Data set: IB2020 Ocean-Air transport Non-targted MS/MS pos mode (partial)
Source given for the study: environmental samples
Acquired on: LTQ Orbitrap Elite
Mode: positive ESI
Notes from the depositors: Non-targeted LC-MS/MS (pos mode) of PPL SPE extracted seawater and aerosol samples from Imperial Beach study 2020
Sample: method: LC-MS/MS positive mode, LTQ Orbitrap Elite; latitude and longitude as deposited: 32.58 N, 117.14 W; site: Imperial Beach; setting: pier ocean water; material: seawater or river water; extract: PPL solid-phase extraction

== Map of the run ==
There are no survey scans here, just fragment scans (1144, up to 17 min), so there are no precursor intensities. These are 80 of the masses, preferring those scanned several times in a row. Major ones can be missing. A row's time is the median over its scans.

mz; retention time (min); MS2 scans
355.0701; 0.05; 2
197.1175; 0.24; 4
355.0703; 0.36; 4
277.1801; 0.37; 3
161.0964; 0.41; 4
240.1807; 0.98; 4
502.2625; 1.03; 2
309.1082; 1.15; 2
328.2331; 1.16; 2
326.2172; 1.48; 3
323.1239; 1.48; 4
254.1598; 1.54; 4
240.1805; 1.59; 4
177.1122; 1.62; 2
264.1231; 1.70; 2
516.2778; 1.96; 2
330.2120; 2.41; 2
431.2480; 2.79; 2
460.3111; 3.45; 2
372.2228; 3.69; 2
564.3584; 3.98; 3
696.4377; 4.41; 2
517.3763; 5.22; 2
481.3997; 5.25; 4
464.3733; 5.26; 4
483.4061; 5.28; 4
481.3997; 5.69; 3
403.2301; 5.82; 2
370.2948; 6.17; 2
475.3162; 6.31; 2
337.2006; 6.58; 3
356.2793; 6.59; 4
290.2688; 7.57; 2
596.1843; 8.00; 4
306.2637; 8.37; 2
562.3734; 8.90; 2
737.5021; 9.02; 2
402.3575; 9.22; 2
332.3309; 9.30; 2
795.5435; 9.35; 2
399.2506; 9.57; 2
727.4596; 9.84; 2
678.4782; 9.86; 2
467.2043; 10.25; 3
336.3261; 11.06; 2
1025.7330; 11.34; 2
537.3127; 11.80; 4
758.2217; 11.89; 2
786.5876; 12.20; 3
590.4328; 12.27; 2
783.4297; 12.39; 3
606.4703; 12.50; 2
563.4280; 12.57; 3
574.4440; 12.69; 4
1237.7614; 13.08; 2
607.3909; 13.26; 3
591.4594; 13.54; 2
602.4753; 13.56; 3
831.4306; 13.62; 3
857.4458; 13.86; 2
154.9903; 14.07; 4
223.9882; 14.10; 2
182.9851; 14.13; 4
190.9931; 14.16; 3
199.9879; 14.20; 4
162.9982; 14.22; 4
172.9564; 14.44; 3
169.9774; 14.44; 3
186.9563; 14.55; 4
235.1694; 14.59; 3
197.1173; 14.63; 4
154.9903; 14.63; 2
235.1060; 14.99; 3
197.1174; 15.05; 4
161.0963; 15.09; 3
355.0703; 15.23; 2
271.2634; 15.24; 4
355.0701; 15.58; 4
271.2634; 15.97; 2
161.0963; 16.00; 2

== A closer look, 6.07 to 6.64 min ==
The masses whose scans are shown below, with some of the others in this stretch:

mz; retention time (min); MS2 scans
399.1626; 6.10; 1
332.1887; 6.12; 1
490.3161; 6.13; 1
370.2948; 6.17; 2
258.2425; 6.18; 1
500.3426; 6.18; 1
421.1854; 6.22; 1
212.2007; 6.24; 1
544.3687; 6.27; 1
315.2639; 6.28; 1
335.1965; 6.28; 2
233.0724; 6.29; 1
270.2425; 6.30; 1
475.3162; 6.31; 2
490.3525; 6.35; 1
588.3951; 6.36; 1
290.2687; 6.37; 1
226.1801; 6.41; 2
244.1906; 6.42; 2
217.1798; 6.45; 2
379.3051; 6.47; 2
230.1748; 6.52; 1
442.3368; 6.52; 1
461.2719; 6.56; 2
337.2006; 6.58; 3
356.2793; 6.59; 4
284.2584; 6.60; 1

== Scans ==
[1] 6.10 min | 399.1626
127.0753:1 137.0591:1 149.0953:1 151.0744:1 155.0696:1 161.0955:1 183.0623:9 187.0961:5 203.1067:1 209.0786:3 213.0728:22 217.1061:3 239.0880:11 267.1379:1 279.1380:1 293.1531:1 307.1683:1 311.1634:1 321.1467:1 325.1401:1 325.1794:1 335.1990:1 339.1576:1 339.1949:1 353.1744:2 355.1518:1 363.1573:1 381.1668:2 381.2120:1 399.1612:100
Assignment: Best ion formula, uncertain: C17H28NaO9+. Estimated probability 0.51.
Fragment ions:
  155.0696 C8H11O3+
  183.0623 C7H12NaO4+
  187.0961 C9H15O4+
  209.0786 C9H14NaO4+
  213.0728 C8H14NaO5+
  217.1061 C10H17O5+
  239.0880 C10H16NaO5+
  399.1612 C17H28NaO9+ (precursor)

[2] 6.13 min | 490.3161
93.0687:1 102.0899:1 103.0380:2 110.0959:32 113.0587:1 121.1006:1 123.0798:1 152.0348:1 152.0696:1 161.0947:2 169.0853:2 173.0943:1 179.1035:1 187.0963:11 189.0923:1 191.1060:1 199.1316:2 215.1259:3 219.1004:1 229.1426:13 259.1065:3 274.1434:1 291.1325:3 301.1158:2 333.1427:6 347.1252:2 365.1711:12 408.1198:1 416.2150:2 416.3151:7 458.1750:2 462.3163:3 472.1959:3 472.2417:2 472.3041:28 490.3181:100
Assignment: Mass differences fit H2O to 472.3041, C2H2O3 to 416.3151. Ranked ion formulas (unconfirmed): C28H44NO6+, score 0.95. Under C28H44NO6+: fragment formulas: 472.3041 C28H42NO5+, 416.3151 C26H42NO3+, 229.1426 C12H21O4+, 199.1316 C11H19O3+, 187.0963 C9H15O4+, 169.0853 C9H13O3+, 161.0947 C11H13O+, 110.0959 C7H12N+, 103.0380 C4H7O3+. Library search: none.

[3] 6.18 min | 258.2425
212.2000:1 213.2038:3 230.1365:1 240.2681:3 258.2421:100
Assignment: Best ion formula, uncertain: C15H32NO2+. This scan alone may not settle the call.

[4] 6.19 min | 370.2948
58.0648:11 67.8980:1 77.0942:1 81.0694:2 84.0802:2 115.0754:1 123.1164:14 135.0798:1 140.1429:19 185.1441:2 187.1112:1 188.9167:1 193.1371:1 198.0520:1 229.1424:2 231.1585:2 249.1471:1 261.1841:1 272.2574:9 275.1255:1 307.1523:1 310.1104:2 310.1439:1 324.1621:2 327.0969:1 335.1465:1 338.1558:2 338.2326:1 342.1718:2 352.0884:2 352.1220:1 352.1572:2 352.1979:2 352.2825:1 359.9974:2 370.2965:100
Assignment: Ranked ion formulas (unconfirmed): C21H40NO4+, score 0.95. Under C21H40NO4+: fragments: 352.2825 C21H38NO3+, 272.2574 C16H34NO2+, 231.1585 C12H23O4+, 229.1424 C12H21O4+, 187.1112 C13H15O+, 140.1429 C9H18N+, 123.1164 C9H15+, 84.0802 C5H10N+, 81.0694 C6H9+, 58.0648 C3H8N+. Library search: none.

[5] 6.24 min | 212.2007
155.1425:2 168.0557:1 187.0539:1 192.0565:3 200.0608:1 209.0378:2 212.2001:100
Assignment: Best ion formula, uncertain: C13H26NO+. Possibly formed in the source.

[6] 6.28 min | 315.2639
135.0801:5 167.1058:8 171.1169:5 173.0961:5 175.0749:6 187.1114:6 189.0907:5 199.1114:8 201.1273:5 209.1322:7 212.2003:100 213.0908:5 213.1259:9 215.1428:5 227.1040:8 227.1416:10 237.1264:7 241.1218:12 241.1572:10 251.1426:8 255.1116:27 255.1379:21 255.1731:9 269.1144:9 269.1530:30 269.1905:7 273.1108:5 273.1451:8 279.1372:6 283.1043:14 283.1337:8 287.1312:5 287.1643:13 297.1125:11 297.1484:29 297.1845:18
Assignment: Best ion formula, uncertain: C17H35N2O3+. This scan alone may not settle the call.

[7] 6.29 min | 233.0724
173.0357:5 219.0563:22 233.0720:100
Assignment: Probably not a sample metabolite as such: calcium adduct ion, CaC11H15NO2+. Estimated probability 0.71.

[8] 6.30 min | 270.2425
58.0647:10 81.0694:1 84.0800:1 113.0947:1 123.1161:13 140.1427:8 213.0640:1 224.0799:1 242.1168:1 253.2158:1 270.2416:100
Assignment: C16H32NO2+; most likely C16H31NO2 as [M+H]+. No structure assigned. Estimated probability 0.99.
Candidates for C16H31NO2 [M+H]+, with the chance of each:
  heptanoic acid (2,2,6,6-tetramethyl-4-piperidinyl) ester, CCCCCCC(=O)OC1CC(C)(C)NC(C)(C)C1 (0.48)
  other (0.52)
Fragment ions:
  58.0647 C3H8N+
  81.0694 C6H9+
  84.0800 C5H10N+
  113.0947 C7H13O+
  123.1161 C9H15+
  140.1427 C9H18N+
  253.2158 C16H29O2+ loss of NH3
  270.2416 C16H32NO2+ (precursor)

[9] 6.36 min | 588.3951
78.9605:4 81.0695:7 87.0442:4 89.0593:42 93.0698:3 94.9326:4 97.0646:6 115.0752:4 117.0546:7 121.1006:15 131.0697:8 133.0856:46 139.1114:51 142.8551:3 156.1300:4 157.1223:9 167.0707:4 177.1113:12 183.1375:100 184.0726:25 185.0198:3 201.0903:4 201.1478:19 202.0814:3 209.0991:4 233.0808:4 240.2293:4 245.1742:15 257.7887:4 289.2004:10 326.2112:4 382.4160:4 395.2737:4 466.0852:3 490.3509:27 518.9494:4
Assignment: C27H58NO12+; most likely C27H54O12 as [M+NH4]+. No structure assigned. Estimated probability 0.95.
Fragment ions:
  81.0695 C6H9+
  87.0442 C4H7O2+
  89.0593 C4H9O2+
  97.0646 C6H9O+
  115.0752 C6H11O2+
  117.0546 C5H9O3+
  121.1006 C9H13+
  131.0697 C6H11O3+
  133.0856 C6H13O3+
  139.1114 C9H15O+
  157.1223 C9H17O2+
  177.1113 C8H17O4+
  183.1375 C11H19O2+
  201.1478 C11H21O3+
  245.1742 C13H25O4+
  289.2004 C15H29O5+

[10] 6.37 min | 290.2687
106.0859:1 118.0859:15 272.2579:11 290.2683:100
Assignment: C16H36NO3+; most likely C16H35NO3 as [M+H]+. No structure assigned. Estimated probability 0.88.
Fragment ions:
  106.0859 C4H12NO2+
  118.0859 C5H12NO2+
  272.2579 C16H34NO2+ loss of H2O
  290.2683 C16H36NO3+ (precursor)

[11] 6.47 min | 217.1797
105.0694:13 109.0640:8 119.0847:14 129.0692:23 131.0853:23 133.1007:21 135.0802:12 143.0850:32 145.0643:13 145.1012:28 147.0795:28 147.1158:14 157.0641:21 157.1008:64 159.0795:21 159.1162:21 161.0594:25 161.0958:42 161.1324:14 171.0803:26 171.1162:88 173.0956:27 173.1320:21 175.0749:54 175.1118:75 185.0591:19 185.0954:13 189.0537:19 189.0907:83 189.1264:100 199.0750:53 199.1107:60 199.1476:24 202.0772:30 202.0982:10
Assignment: Fragments with one fitting formula: 147.1158 C11H15+. Formula: undetermined. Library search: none.

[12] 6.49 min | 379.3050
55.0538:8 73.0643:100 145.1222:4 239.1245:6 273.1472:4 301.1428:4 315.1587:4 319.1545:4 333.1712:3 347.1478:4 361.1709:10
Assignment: Best ion formula, uncertain: C20H43O6+. Estimated probability 0.61.
Candidates for C20H42O6 [M+H]+, with the chance of each:
  4-[4-[4-[4-(4-hydroxybutoxy)butoxy]butoxy]butoxy]butan-1-ol, OCCCCOCCCCOCCCCOCCCCOCCCCO (0.49)
  other (0.51)
Fragment ions:
  55.0538 C4H7+
  73.0643 C4H9O+
  145.1222 C8H17O2+

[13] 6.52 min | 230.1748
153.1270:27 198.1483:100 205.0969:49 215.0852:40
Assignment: C12H24NO3+; most likely C12H23NO3 as [M+H]+. No structure assigned. Estimated probability 0.78.
Fragment ions:
  153.1270 C10H17O+ loss of C2H7NO2
  198.1483 C11H20NO2+ loss of CH4O

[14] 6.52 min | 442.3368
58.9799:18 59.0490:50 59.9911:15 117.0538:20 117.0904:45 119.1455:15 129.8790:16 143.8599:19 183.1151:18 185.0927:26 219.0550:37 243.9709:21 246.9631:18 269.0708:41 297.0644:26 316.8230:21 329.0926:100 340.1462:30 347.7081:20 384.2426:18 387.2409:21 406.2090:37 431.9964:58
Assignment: Best ion formula, uncertain: C21H48NO8+. This scan alone may not settle the call.

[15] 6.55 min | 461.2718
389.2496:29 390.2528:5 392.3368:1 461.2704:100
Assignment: [M+Na]+ of C21H42O9; best candidate, uncertain: CCCCCCOCCOCCOCCOCCOCCOCCOCCC(=O)O. Estimated probability 0.51.
Candidates for C21H42O9 [M+Na]+, with the chance of each:
  CCCCCCOCCOCCOCCOCCOCCOCCOCCC(=O)O (0.51)
  CC(O)COC(C)COC(C)COC(C)COC(C)COC(C)COCCC(=O)O (0.03)
  other (0.46)
Fragment ions:
  389.2496 C18H38NaO7+ loss of C3H4O2
  461.2704 C21H42NaO9+ (precursor)

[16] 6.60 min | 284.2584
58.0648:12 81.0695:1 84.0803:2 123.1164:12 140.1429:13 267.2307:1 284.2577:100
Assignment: C17H34NO2+; most likely C17H33NO2 as [M+H]+. No structure assigned. Estimated probability 0.99.
Candidates for C17H33NO2 [M+H]+, with the chance of each:
  (2,2,6,6-tetramethylpiperidin-4-yl) octanoate, CCCCCCCC(=O)OC1CC(C)(C)NC(C)(C)C1 (0.32)
  (2,2,6,6-tetramethylpiperidin-4-yl) 2-propylpentanoate, CCCC(CCC)C(=O)OC1CC(C)(C)NC(C)(C)C1 (0.03)
  other (0.65)
Fragment ions:
  58.0648 C3H8N+
  81.0695 C6H9+
  84.0803 C5H10N+
  123.1164 C9H15+
  140.1429 C9H18N+
  267.2307 C17H31O2+ loss of NH3
  284.2577 C17H34NO2+ (precursor)

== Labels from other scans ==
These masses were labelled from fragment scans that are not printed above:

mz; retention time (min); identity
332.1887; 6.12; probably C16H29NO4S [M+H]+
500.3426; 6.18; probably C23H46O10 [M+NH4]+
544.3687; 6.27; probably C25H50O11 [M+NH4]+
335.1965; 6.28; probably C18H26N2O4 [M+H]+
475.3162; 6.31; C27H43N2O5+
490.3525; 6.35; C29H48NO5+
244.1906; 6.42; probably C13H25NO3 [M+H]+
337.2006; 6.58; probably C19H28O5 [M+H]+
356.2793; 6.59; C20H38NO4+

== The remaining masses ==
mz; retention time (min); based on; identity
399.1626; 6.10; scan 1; tentatively C17H28NaO9+
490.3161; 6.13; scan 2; unassigned
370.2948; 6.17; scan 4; unassigned
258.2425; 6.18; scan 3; tentatively C15H32NO2+
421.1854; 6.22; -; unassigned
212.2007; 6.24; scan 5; tentatively C13H26NO+
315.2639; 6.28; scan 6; tentatively C17H35N2O3+
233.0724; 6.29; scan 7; probably a calcium adduct ion
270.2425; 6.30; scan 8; probably C16H31NO2 [M+H]+
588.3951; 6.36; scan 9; probably C27H54O12 [M+NH4]+
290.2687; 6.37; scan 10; probably C16H35NO3 [M+H]+
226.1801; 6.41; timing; probably [M+H-H2O]+ of the molecule that gives 244.1906 (C13H25NO3)
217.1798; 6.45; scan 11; unassigned
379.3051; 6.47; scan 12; tentatively C20H43O6+
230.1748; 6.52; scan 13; probably C12H23NO3 [M+H]+
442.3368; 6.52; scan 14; tentatively C21H48NO8+
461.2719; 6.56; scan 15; tentatively CCCCCCOCCOCCOCCOCCOCCOCCOCCC(=O)O, C21H42O9 [M+Na]+, usually a lab contaminant
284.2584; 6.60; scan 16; probably C17H33NO2 [M+H]+

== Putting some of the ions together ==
- At 6.42 min, 2 masses probably come from one molecule, C13H25NO3: 244.1906 [M+H]+ and 226.1801 [M+H-H2O]+.